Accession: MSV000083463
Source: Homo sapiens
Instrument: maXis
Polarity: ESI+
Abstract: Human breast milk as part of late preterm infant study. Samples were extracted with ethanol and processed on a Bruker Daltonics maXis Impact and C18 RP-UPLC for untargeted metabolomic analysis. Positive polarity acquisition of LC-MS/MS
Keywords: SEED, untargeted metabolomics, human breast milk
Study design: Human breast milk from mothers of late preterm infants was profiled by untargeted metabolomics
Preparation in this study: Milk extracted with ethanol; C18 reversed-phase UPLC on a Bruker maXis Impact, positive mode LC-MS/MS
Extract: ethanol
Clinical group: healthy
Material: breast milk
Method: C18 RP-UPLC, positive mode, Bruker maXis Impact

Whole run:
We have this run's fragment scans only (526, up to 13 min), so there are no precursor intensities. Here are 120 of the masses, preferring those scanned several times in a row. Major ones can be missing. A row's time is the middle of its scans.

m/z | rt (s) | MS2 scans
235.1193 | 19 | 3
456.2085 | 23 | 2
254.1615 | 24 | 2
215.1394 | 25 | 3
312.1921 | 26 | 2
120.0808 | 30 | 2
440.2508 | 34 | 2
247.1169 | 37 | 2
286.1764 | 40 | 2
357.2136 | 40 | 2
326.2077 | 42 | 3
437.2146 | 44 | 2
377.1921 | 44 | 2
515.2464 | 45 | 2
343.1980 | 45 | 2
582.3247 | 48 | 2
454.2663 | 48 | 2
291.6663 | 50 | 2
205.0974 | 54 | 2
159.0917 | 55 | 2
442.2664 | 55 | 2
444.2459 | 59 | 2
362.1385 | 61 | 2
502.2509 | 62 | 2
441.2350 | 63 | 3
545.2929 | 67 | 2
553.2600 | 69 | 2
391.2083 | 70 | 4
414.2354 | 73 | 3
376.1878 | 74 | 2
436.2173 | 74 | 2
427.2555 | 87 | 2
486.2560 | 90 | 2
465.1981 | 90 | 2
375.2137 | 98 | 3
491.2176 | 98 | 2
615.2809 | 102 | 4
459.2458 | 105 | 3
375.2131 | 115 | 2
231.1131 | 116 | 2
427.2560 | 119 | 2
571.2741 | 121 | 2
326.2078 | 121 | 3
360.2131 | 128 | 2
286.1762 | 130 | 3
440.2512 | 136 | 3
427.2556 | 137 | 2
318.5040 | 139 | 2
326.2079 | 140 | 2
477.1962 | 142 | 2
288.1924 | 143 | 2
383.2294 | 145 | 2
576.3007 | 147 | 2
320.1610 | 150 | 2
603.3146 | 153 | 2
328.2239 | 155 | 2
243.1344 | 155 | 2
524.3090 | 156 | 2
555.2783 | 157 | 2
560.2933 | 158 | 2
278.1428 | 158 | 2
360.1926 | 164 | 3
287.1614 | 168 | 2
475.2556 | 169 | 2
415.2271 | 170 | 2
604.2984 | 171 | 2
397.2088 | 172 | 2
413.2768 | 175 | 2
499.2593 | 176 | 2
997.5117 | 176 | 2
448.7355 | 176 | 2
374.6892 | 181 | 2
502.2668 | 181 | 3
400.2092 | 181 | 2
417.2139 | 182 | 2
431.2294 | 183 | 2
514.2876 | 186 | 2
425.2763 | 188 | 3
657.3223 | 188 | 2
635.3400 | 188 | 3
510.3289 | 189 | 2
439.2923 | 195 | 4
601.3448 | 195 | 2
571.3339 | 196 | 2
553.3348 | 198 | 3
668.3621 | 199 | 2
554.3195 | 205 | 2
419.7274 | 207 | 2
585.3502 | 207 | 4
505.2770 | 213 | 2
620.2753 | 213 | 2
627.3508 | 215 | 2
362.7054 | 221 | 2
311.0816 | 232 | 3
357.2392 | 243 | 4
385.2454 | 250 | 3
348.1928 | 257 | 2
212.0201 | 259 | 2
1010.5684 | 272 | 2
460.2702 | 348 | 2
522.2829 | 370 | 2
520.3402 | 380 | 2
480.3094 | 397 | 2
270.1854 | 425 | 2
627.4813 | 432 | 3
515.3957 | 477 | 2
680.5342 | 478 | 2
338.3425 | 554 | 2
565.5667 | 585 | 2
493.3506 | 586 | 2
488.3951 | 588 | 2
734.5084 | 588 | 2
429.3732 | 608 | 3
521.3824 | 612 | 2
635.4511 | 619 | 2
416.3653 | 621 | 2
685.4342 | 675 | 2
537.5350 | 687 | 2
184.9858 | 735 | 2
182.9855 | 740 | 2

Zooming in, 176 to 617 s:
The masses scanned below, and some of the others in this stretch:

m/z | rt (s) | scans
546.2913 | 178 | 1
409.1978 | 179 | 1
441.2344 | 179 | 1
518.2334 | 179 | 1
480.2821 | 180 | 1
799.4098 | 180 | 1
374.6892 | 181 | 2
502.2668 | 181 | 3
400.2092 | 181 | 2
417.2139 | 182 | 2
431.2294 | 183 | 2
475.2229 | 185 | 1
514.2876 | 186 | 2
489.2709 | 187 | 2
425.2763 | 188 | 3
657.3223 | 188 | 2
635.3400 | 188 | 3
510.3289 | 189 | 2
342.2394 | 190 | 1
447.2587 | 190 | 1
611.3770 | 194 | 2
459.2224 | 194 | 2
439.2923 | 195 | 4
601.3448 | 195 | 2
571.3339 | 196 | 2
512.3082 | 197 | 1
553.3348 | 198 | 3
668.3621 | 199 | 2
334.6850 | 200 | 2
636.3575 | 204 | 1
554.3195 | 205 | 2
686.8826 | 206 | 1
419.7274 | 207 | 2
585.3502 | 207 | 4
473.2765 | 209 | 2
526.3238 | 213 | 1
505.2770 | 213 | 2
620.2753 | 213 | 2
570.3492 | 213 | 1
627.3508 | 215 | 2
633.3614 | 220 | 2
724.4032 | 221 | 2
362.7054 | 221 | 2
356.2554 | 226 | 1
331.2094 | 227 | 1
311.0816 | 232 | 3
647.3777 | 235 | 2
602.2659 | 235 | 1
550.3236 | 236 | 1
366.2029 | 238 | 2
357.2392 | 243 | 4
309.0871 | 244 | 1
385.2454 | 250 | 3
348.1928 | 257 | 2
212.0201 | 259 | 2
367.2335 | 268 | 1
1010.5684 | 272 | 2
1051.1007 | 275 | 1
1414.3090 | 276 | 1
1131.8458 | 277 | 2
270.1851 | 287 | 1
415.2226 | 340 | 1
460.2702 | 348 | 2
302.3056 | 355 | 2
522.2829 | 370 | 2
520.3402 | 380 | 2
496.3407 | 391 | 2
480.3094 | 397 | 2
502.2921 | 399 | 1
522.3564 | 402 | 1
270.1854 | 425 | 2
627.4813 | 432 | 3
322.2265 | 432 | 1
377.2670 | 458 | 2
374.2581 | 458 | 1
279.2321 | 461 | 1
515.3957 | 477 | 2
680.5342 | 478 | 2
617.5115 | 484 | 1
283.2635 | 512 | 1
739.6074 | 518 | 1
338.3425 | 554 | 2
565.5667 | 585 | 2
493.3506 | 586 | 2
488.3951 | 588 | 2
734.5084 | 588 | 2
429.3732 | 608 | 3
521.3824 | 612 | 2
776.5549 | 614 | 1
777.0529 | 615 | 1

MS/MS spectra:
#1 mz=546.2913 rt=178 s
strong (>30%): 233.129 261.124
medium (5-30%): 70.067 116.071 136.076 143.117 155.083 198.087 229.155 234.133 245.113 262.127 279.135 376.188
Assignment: Tentatively CC(N)C(=O)NC(C(=O)N1CCCC1C(=O)NC(Cc1ccc(O)cc1)C(=O)N1CCCC1C(=O)O)C(C)C or a related isomer (C27H39N5O7, [M+H]+). Class: Polypeptides.
Peaks: 116.071 C5H10NO2+; 136.076 C8H10NO+; 143.117 C7H15N2O+; 155.083 C7H11N2O2+; 198.087 C8H12N3O3+; 229.155 C11H21N2O3+; 233.129 C13H17N2O2+; 245.113 C10H17N2O5+; 261.124 C14H17N2O3+; 279.135 C14H19N2O4+; 376.188 C19H26N3O5+

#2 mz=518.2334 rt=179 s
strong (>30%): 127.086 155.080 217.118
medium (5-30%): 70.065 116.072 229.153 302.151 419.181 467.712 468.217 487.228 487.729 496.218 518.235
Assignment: Small ions: 127.086 C6H11N2O+, 70.065 C4H8N+.

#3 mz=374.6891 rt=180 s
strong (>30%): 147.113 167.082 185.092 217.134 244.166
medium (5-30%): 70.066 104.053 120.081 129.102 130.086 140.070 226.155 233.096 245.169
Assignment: Small ions: 167.082 C8H11N2O2+, 147.113 C6H15N2O2+, 140.070 C7H10NO2+, 130.086 C6H12NO2+, 129.102 C6H13N2O+, 120.081 C8H10N+, 70.066 C4H8N+. Possible markers: 120.081 (phenylalanine immonium), 70.066 (proline immonium).

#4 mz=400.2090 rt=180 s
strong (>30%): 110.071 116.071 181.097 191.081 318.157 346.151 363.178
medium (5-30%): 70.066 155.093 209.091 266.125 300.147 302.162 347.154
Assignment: Small ions: 155.093 C6H11N4O+, 116.071 C5H10NO2+, 110.071 C5H8N3+. Possible markers: 110.071 (histidine immonium).

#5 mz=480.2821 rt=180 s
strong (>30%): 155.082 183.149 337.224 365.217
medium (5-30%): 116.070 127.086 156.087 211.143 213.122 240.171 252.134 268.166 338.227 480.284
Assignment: Tentatively CCC(C)C(NC(=O)C1CCCN1C(=O)CNC(=O)C1CCCN1)C(=O)N1CCCC1C(=O)O or a related isomer (C23H37N5O6, [M+H]+). Class: Polypeptides.
Peaks: 116.070 C5H10NO2+; 127.086 C6H11N2O+; 155.082 C7H11N2O2+; 183.149 C10H19N2O+; 211.143 C11H19N2O2+; 240.171 C12H22N3O2+; 252.134 C12H18N3O3+; 268.166 C13H22N3O3+; 337.224 C17H29N4O3+; 480.284 C23H38N5O6+ (precursor)

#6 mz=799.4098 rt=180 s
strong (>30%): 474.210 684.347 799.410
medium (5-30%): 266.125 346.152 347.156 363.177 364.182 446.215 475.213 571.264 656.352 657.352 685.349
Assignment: Best ion formula, uncertain: C37H55N10O10+.
Peaks: 684.347 C32H46N9O8+; 799.410 C37H55N10O10+ (precursor)

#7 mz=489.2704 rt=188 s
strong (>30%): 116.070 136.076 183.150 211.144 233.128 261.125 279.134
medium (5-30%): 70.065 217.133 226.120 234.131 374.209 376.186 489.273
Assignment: Tentatively CC(C)CC(N)C(=O)N1CCCC1C(=O)NC(Cc1ccc(O)cc1)C(=O)N1CCCC1C(=O)O or a related isomer (C25H36N4O6, [M+H]+). Class: Polypeptides.
Possible structures for C25H36N4O6 [M+H]+ (probability): CC(C)CC(N)C(=O)N1CCCC1C(=O)NC(Cc1ccc(O)cc1)C(=O)N1CCCC1C(=O)O 0.34; CCC(C)C(N)C(=O)N1CCCC1C(=O)NC(Cc1ccc(O)cc1)C(=O)N1CCCC1C(=O)O (in silico) 0.06; none of these 0.60
Peaks: 70.065 C4H8N+; 116.070 C5H10NO2+; 136.076 C8H10NO+; 183.150 C10H19N2O+; 211.144 C11H19N2O2+; 217.133 C13H17N2O+; 226.120 C10H16N3O3+; 233.128 C13H17N2O2+; 279.134 C14H19N2O4+; 374.209 C20H28N3O4+; 376.186 C19H26N3O5+; 489.273 C25H37N4O6+ (precursor)

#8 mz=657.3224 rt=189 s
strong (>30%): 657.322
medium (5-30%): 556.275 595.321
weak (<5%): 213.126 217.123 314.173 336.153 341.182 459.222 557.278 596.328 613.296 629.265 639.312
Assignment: Ion C30H46N6NaO9+, likely [M+Na]+ of C30H46N6O9; structure open. This ion alone may not settle the call.
Peaks: 217.123 C14H17O2+; 314.173 C17H25NNaO3+; 336.153 C14H23N3NaO5+; 341.182 C15H25N4O5+; 595.321 C29H44N6NaO6+ (loss of CH2O3); 613.296 C28H42N6NaO8+ (loss of C2H4O); 639.312 C30H44N6NaO8+ (loss of H2O); 657.322 C30H46N6NaO9+ (precursor)

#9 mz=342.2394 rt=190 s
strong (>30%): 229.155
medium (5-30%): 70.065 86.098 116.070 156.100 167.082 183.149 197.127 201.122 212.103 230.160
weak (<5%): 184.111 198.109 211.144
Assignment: diprotin A, CCC(C)C(N)C(=O)N1CCCC1C(=O)NC(C(=O)O)C(C)CC or a close isomer (C17H31N3O4, [M+H]+). Class: Carboxylic acids and derivatives. This scan alone may not settle the call.
Possible structures for C17H31N3O4 [M+H]+ (probability): diprotin A, CCC(C)C(N)C(=O)N1CCCC1C(=O)NC(C(=O)O)C(C)CC 0.18; Leu-Pro-Ile, CCC(C)C(NC(=O)C1CCCN1C(=O)C(N)CC(C)C)C(=O)O 0.06; Ile-Pro-Leu, CCC(C)C(N)C(=O)N1CCCC1C(=O)NC(CC(C)C)C(=O)O 0.05; Leu-Pro-Leu, CC(C)CC(N)C(=O)N1CCCC1C(=O)NC(CC(C)C)C(=O)O 0.05; none of these 0.66
Peaks: 70.065 C4H8N+; 116.070 C5H10NO2+; 167.082 C8H11N2O2+; 183.149 C10H19N2O+; 211.144 C11H19N2O2+; 212.103 C9H14N3O3+; 229.155 C11H21N2O3+

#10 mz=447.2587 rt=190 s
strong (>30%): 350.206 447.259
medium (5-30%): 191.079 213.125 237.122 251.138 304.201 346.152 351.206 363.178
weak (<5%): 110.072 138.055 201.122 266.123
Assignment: Best ion formula, uncertain: C21H36N4NaO5+.
Peaks: 110.072 C5H8N3+; 138.055 C7H8NO2+; 191.079 C8H12N2NaO2+; 213.125 C13H18NaO+; 346.152 C16H23N2NaO5+•; 350.206 C16H29N3NaO4+ (loss of C5H7NO); 447.259 C21H36N4NaO5+ (precursor)

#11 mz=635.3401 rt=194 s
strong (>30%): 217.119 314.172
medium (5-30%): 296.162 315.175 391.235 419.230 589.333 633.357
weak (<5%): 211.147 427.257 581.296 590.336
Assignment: Elutes with scan 8, and together they fit one molecule, C30H46N6O9, as [M+Na]+ there and [M+H]+ here. That would make the ion C30H47N6O9+.
Possible structures for C30H46N6O9 [M+H]+ (probability): CC(C)CC(NC(=O)C1CCCN1C(=O)C1CCC(=O)N1)C(=O)N1CCCC1C(=O)N1CCCC1C(=O)NC(C(=O)O)C(C)O (in silico) 0.13; CCC(C)C(NC(=O)C1CCCN1C(=O)C1CCC(=O)N1)C(=O)N1CCCC1C(=O)N1CCCC1C(=O)NC(C(=O)O)C(C)O (in silico) 0.03; none of these 0.84
Peaks: 217.119 C9H17N2O4+; 314.172 C14H24N3O5+; 391.235 C20H31N4O4+; 419.230 C21H31N4O5+; 427.257 C20H35N4O6+; 589.333 C29H45N6O7+ (loss of CH2O2)

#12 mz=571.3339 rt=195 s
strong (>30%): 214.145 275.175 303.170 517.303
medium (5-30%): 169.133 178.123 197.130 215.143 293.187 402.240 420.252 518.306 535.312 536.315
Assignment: Precursor loses 2 H2O to 535.312, 3 H2O to 517.303.

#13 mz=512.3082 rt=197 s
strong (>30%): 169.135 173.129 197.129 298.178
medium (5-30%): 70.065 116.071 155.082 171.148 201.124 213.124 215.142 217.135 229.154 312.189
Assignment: Small ions: 173.129 C8H17N2O2+, 155.082 C7H11N2O2+, 116.071 C5H10NO2+, 70.065 C4H8N+.

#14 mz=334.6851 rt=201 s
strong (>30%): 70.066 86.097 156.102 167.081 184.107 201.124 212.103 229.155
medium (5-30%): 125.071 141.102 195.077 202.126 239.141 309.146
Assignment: Small ions: 86.097 C5H12N+, 70.066 C4H8N+. Possible markers: 86.097 (leucine or isoleucine immonium), 70.066 (proline immonium).

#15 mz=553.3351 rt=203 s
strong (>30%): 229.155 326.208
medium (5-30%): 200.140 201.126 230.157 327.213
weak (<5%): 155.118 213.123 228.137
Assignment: Tentatively CCC(C)C(NC(=O)C(N)CC(N)=O)C(=O)N1CCCC1C(=O)N1CCCC1C(=O)NC(CC(C)C)C(=O)O or a related isomer (C26H44N6O7, [M+H]+). Class: Polypeptides.
Peaks: 155.118 C8H15N2O+; 200.140 C9H18N3O2+; 213.123 C10H17N2O3+; 229.155 C11H21N2O3+; 326.208 C16H28N3O4+

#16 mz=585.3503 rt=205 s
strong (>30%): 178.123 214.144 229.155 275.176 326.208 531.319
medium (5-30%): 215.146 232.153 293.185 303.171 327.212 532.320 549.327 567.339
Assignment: Ranked ion formulas (unconfirmed): C28H49N4O9+, score 0.39. Precursor loses H2O to 567.339, 3 H2O to 531.319.

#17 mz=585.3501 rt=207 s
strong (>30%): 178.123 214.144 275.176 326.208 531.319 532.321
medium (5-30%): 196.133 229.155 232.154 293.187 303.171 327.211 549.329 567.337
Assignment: Precursor loses 2 H2O to 549.329, 3 H2O to 531.319.

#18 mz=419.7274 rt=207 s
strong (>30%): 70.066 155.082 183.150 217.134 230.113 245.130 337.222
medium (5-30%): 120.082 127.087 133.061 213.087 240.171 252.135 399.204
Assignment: Small ions: 155.082 C7H11N2O2+, 127.087 C6H11N2O+.

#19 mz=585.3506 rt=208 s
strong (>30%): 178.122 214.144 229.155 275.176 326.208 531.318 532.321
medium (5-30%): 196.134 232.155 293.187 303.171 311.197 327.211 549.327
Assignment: Precursor loses 3 H2O to 531.318.

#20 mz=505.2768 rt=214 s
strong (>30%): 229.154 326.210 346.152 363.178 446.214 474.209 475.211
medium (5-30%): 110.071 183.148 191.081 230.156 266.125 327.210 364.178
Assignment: Unknown.

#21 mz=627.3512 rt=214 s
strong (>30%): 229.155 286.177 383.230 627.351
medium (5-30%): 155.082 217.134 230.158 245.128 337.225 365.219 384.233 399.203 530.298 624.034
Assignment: [M+H]+ of C32H46N6O7; probably Isoleucine, L-prolyl-phenylalanyl-prolylglycyl-prolyl-, CCC(C)C(NC(=O)C1CCCN1C(=O)CNC(=O)C1CCCN1C(=O)C(Cc1ccccc1)NC(=O)C1CCCN1)C(=O)O or a near isomer. Class: Polypeptides.
Peaks: 155.082 C7H11N2O2+; 217.134 C13H17N2O+; 229.155 C11H21N2O3+; 245.128 C14H17N2O2+; 286.177 C13H24N3O4+; 365.219 C18H29N4O4+; 383.230 C18H31N4O5+; 399.203 C21H27N4O4+; 530.298 C27H40N5O6+ (loss of C5H7NO); 627.351 C32H47N6O7+ (precursor)

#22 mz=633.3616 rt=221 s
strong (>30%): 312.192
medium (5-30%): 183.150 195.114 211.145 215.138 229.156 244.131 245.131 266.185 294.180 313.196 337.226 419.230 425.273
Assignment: Ion C31H49N6O8+, likely [M+H]+ of C31H48N6O8; structure open.
Peaks: 183.150 C10H19N2O+; 215.138 C10H19N2O3+; 229.156 C11H21N2O3+; 312.192 C15H26N3O4+; 419.230 C21H31N4O5+; 425.273 C16H37N6O7+

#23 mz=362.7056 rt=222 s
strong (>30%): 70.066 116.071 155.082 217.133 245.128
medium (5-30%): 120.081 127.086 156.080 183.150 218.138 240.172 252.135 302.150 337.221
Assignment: Small ions: 120.081 C8H10N+, 116.071 C5H10NO2+. Possible markers: 120.081 (phenylalanine immonium).

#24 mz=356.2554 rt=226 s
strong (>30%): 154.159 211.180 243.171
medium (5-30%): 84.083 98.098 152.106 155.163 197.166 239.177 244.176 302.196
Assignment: Ion C18H34N3O4+, likely [M+H]+ of C18H33N3O4; structure open. Class: Carboxylic acids and derivatives.
Peaks: 154.159 C10H20N+; 197.166 C11H21N2O+; 211.180 C12H23N2O+; 243.171 C12H23N2O3+

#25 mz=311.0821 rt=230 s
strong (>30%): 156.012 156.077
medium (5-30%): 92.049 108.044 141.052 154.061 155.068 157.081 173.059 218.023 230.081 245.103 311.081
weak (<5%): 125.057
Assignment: [M+H]+ of C12H14N4O4S, probably Sulfadimethoxine, COc1cc(NS(=O)(=O)c2ccc(N)cc2)nc(OC)n1. Class: Benzene and substituted derivatives.
Possible structures for C12H14N4O4S [M+H]+ (probability): Sulfadimethoxine, COc1cc(NS(=O)(=O)c2ccc(N)cc2)nc(OC)n1 0.79; sulphamoprine, COc1cc(OC)nc(NS(=O)(=O)c2ccc(N)cc2)n1 0.09; Sulfadoxine, COc1ncnc(NS(=O)(=O)c2ccc(N)cc2)c1OC 0.05; none of these 0.07
Peaks: 92.049 C6H6N+ (*c1ccc(N)cc1); 108.044 C6H6NO+; 154.061 C6H8N3O2+ (*Nc1cc(OC)nc(OC)n1); 156.012 C6H6NO2S+ (*S(=O)(=O)c1ccc(N)cc1); 156.077 C6H10N3O2+ (*Nc1cc(OC)nc(OC)n1); 218.023 C6H8N3O4S+ (*S(=O)(=O)Nc1cc(OC)nc(OC)n1); 230.081 C11H10N4O2+•; 245.103 C12H13N4O2+ (loss of H2O2S); 311.081 C12H15N4O4S+ (precursor)

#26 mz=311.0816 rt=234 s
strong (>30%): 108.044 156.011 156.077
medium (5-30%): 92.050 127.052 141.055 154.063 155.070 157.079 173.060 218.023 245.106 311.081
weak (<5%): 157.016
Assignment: [M+H]+ of C12H14N4O4S, probably Sulfadimethoxine, COc1cc(NS(=O)(=O)c2ccc(N)cc2)nc(OC)n1. Class: Benzene and substituted derivatives.
Possible structures for C12H14N4O4S [M+H]+ (probability): Sulfadimethoxine, COc1cc(NS(=O)(=O)c2ccc(N)cc2)nc(OC)n1 0.78; sulphamoprine, COc1cc(OC)nc(NS(=O)(=O)c2ccc(N)cc2)n1 0.09; Sulfadoxine, COc1ncnc(NS(=O)(=O)c2ccc(N)cc2)c1OC 0.05; none of these 0.08
Peaks: 92.050 C6H6N+ (*c1ccc(N)cc1); 108.044 C6H6NO+; 141.055 C7H9O3+; 154.063 C8H10O3+•; 155.070 C8H11O3+; 156.011 C6H6NO2S+ (*S(=O)(=O)c1ccc(N)cc1); 156.077 C6H10N3O2+ (*Nc1cc(OC)nc(OC)n1); 218.023 C6H8N3O4S+ (*S(=O)(=O)Nc1cc(OC)nc(OC)n1); 311.081 C12H15N4O4S+ (precursor)

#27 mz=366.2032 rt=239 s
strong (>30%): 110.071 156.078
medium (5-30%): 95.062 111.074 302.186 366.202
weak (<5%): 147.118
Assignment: Ion C18H28N3O5+, likely [M+H]+ of C18H27N3O5; structure open. Class: Carboxylic acids and derivatives.
Peaks: 110.071 C5H8N3+; 156.078 C6H10N3O2+; 302.186 C17H24N3O2+ (loss of CH2O2 + H2O); 366.202 C18H28N3O5+ (precursor)

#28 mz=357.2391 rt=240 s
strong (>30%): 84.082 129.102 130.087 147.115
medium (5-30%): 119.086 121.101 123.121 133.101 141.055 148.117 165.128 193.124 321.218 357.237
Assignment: Ion C18H33N2O5+, likely [M+H]+ of C18H32N2O5; structure open. Class: Carboxylic acids and derivatives.
Peaks: 84.082 C5H10N+; 119.086 C9H11+; 121.101 C9H13+; 129.102 C6H13N2O+; 130.087 C6H12NO2+; 133.101 C10H13+; 141.055 C7H9O3+; 165.128 C11H17O+; 321.218 C18H29N2O3+ (loss of 2 H2O); 357.237 C18H33N2O5+ (precursor)

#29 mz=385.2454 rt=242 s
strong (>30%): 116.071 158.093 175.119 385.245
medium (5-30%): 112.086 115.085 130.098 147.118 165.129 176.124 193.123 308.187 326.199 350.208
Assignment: Ion C18H33N4O5+, likely [M+H]+ of C18H32N4O5; structure open. Class: Carboxylic acids and derivatives.
Peaks: 112.086 C5H10N3+; 116.071 C5H10NO2+; 130.098 C5H12N3O+; 158.093 C6H12N3O2+; 175.119 C6H15N4O2+; 193.123 C12H17O2+; 350.208 C18H28N3O4+ (loss of H2O + NH3); 385.245 C18H33N4O5+ (precursor)

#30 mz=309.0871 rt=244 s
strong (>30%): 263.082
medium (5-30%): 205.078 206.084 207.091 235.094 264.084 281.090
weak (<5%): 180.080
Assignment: [M+H]+ of C17H12N2O4, probably Flazin, O=C(O)c1cc2c([nH]c3ccccc32)c(-c2ccc(CO)o2)n1. Class: Harmala alkaloids.
Possible structures for C17H12N2O4 [M+H]+ (probability): Flazin, O=C(O)c1cc2c([nH]c3ccccc32)c(-c2ccc(CO)o2)n1 0.80; none of these 0.20
Peaks: 180.080 C13H10N+; 206.084 C14H10N2+•; 207.091 C14H11N2+; 263.082 C16H11N2O2+ (loss of CH2O2)

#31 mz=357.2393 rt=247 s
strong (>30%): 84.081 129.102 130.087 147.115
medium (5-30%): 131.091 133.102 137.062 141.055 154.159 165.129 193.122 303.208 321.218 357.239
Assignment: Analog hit: FA 10:1 amide of lysine | [M+H]+ | delta +58.0055 | +C2H2O2. Ion C18H33N2O5+, neutral C18H32N2O5. The formula is firmer than the structure.
Peaks: 84.081 C5H10N+; 129.102 C6H13N2O+; 130.087 C6H12NO2+; 193.122 C12H17O2+; 321.218 C18H29N2O3+ (loss of 2 H2O); 357.239 C18H33N2O5+ (precursor)

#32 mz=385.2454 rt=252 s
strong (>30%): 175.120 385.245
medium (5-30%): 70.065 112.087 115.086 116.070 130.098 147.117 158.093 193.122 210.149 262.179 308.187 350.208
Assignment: Ion C18H33N4O5+, likely [M+H]+ of C18H32N4O5; structure open. Class: Carboxylic acids and derivatives.
Peaks: 70.065 C4H8N+; 112.087 C5H10N3+; 116.070 C5H10NO2+; 130.098 C5H12N3O+; 147.117 C11H15+; 158.093 C6H12N3O2+; 175.120 C6H15N4O2+; 193.122 C12H17O2+; 210.149 C12H20NO2+; 350.208 C18H28N3O4+ (loss of H2O + NH3); 385.245 C18H33N4O5+ (precursor)

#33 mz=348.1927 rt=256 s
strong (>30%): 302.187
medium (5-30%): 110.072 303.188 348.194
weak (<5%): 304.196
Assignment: Best ion formula, uncertain: C18H26N3O4+.
Peaks: 110.072 C5H8N3+; 302.187 C17H24N3O2+ (loss of CH2O2); 348.194 C18H26N3O4+ (precursor)

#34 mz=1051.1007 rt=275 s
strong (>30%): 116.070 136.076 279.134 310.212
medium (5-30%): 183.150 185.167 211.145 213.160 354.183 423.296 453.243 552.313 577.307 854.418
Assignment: Small ions: 136.076 C8H10NO+, 116.070 C5H10NO2+. Possible markers: 136.076 (tyrosine immonium).

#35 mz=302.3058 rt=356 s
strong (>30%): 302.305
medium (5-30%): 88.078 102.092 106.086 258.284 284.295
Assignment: Ion formula C18H40NO2+; adduct and structure open.
Peaks: 284.295 C18H38NO+ (loss of H2O); 302.305 C18H40NO2+ (precursor)

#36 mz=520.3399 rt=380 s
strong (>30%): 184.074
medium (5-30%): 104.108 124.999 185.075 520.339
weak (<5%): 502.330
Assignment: Fragments are those of a lysophosphatidylcholine. Mass fits LPC 18:2, C26H50NO7P, as [M+H]+.
Peaks: 104.108 C5H14NO+; 124.999 C2H6O4P+; 184.074 C5H15NO4P+; 502.330 C26H49NO6P+ (loss of H2O); 520.339 C26H51NO7P+ (precursor)

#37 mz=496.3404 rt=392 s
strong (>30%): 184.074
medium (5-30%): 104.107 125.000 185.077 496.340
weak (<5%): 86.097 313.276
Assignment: Fragments are those of a lysophosphatidylcholine. Mass fits LPC 16:0, C24H50NO7P, as [M+H]+.
Peaks: 86.097 C5H12N+; 104.107 C5H14NO+; 125.000 C2H6O4P+; 184.074 C5H15NO4P+; 496.340 C24H51NO7P+ (precursor)

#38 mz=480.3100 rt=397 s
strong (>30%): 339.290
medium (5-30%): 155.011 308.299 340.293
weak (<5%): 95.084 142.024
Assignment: Level 3: LPE 18:1 | C23H46NO7P | [M+H]+. Double-bond position and branching are not determined.
Peaks: 155.011 C3H8O5P+; 339.290 C21H39O3+

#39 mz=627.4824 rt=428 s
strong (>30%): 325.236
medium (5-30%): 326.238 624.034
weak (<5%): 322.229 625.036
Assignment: Ion formula C34H68NaO8+; adduct and structure open.
Peaks: 325.236 C17H34NaO4+

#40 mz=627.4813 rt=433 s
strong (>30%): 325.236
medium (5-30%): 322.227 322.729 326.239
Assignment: Ion formula C34H68NaO8+; adduct and structure open. Class: Glycerolipids.
Peaks: 325.236 C17H34NaO4+

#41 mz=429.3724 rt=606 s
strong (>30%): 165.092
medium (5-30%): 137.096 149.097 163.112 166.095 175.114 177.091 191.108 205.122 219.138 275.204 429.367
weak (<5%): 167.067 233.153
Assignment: Ion formula C29H49O2+; adduct and structure open. Class: Prenol lipids.
Possible structures for C29H48O2 [M+H]+ (probability): Cc1c(C)c2c(c(C)c1O)CCC(C)(C=CCC(C)CCCC(C)CCCC(C)C)O2 0.26; none of these 0.74
Peaks: 137.096 C9H13O+; 149.097 C10H13O+; 163.112 C11H15O+; 165.092 C10H13O2+; 177.091 C11H13O2+; 191.108 C12H15O2+; 205.122 C13H17O2+; 219.138 C14H19O2+; 233.153 C15H21O2+

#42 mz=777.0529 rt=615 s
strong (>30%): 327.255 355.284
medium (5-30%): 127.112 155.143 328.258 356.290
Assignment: Small ions: 155.143 C10H19O+, 127.112 C8H15O+.

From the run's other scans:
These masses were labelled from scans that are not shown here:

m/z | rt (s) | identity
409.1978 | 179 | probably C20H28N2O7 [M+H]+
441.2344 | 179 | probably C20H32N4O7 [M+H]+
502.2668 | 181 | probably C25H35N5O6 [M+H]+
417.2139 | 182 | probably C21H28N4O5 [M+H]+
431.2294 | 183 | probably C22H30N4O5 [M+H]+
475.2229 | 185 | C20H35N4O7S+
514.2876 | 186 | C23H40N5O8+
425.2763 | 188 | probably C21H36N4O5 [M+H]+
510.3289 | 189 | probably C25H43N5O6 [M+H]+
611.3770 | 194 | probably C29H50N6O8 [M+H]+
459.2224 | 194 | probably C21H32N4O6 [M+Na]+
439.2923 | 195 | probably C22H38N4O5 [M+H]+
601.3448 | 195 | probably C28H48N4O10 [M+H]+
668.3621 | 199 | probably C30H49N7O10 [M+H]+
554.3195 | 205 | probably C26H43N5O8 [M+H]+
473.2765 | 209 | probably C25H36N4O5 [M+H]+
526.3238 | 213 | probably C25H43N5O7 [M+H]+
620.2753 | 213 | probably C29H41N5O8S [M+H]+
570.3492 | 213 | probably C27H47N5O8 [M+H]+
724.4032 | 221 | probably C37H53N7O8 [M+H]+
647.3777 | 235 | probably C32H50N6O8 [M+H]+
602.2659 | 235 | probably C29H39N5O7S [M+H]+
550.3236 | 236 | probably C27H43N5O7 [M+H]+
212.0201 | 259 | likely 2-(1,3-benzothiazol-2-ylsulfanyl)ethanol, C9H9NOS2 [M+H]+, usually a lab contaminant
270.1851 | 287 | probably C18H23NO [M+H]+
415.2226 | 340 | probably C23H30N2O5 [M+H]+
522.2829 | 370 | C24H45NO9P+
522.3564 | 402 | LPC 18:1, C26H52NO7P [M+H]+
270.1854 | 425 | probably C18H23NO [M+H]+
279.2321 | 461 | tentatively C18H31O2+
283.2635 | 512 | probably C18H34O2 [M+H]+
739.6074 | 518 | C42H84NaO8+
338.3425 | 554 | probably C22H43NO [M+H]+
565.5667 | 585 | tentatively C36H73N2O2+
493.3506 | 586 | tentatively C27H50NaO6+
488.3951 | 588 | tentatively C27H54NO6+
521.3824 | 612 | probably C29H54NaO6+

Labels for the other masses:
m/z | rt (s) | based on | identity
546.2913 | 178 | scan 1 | tentatively CC(N)C(=O)NC(C(=O)N1CCCC1C(=O)NC(Cc1ccc(O)cc1)C(=O)N1CCCC1C(=O)O)C(C)C or an isomer, C27H39N5O7 [M+H]+
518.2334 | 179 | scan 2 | unlabelled
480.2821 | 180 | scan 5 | tentatively CCC(C)C(NC(=O)C1CCCN1C(=O)CNC(=O)C1CCCN1)C(=O)N1CCCC1C(=O)O or an isomer, C23H37N5O6 [M+H]+
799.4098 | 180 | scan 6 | tentatively C37H55N10O10+
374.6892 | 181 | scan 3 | unlabelled
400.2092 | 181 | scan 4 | unlabelled
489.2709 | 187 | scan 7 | tentatively CC(C)CC(N)C(=O)N1CCCC1C(=O)NC(Cc1ccc(O)cc1)C(=O)N1CCCC1C(=O)O or an isomer, C25H36N4O6 [M+H]+
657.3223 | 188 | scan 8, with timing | probably [M+Na]+ of the molecule that gives 635.3400 (C30H46N6O9)
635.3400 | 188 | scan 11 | probably C30H46N6O9 [M+H]+
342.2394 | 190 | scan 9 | likely diprotin A or an isomer, C17H31N3O4 [M+H]+
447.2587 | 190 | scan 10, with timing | probably [M+Na]+ of the molecule that gives 425.2763 (C21H36N4O5)
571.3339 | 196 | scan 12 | unlabelled
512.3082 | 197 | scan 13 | unlabelled
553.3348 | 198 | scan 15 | tentatively CCC(C)C(NC(=O)C(N)CC(N)=O)C(=O)N1CCCC1C(=O)N1CCCC1C(=O)NC(CC(C)C)C(=O)O or an isomer, C26H44N6O7 [M+H]+
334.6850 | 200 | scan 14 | unlabelled
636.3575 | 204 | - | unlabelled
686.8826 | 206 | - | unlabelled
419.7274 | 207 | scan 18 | unlabelled
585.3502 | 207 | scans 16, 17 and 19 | unlabelled
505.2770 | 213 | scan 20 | unlabelled
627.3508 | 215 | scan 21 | likely Isoleucine, L-prolyl-phenylalanyl-prolylglycyl-prolyl- or an isomer, C32H46N6O7 [M+H]+
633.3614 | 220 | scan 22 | probably C31H48N6O8 [M+H]+
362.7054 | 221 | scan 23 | unlabelled
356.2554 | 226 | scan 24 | probably C18H33N3O4 [M+H]+
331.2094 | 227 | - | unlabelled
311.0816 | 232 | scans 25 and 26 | likely Sulfadimethoxine, C12H14N4O4S [M+H]+, often an added standard
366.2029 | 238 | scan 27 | probably C18H27N3O5 [M+H]+
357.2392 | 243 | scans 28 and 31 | probably C18H32N2O5 [M+H]+
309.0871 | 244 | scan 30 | likely Flazin, C17H12N2O4 [M+H]+
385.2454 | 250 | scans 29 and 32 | probably C18H32N4O5 [M+H]+
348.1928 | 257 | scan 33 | tentatively C18H26N3O4+
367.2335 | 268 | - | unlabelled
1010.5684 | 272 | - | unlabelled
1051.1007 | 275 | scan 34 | unlabelled
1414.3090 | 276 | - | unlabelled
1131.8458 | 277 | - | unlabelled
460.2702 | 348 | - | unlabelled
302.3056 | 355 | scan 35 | C18H40NO2+
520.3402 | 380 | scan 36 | LPC 18:2, C26H50NO7P [M+H]+
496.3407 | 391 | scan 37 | LPC 16:0, C24H50NO7P [M+H]+
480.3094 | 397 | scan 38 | LPE 18:1, C23H46NO7P [M+H]+
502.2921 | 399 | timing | probably [M+Na]+ of the molecule that gives 480.3094 (LPE 18:1)
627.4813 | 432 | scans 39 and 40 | C34H68NaO8+
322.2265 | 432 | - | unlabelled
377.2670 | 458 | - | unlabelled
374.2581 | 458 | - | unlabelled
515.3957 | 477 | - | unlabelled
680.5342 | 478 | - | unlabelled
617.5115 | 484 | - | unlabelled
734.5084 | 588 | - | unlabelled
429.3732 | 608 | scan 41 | C29H49O2+
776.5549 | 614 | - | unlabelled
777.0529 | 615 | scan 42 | unlabelled

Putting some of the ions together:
- At 188 s, 2 masses probably come from one molecule, C21H36N4O5: 425.2763 [M+H]+ and 447.2587 [M+Na]+.
- At 188 s, 2 masses probably come from one molecule, C30H46N6O9: 635.3400 [M+H]+ and 657.3223 [M+Na]+.
- At 397 s, 2 masses probably come from one molecule, LPE 18:1 (C23H46NO7P): 480.3094 [M+H]+ and 502.2921 [M+Na]+.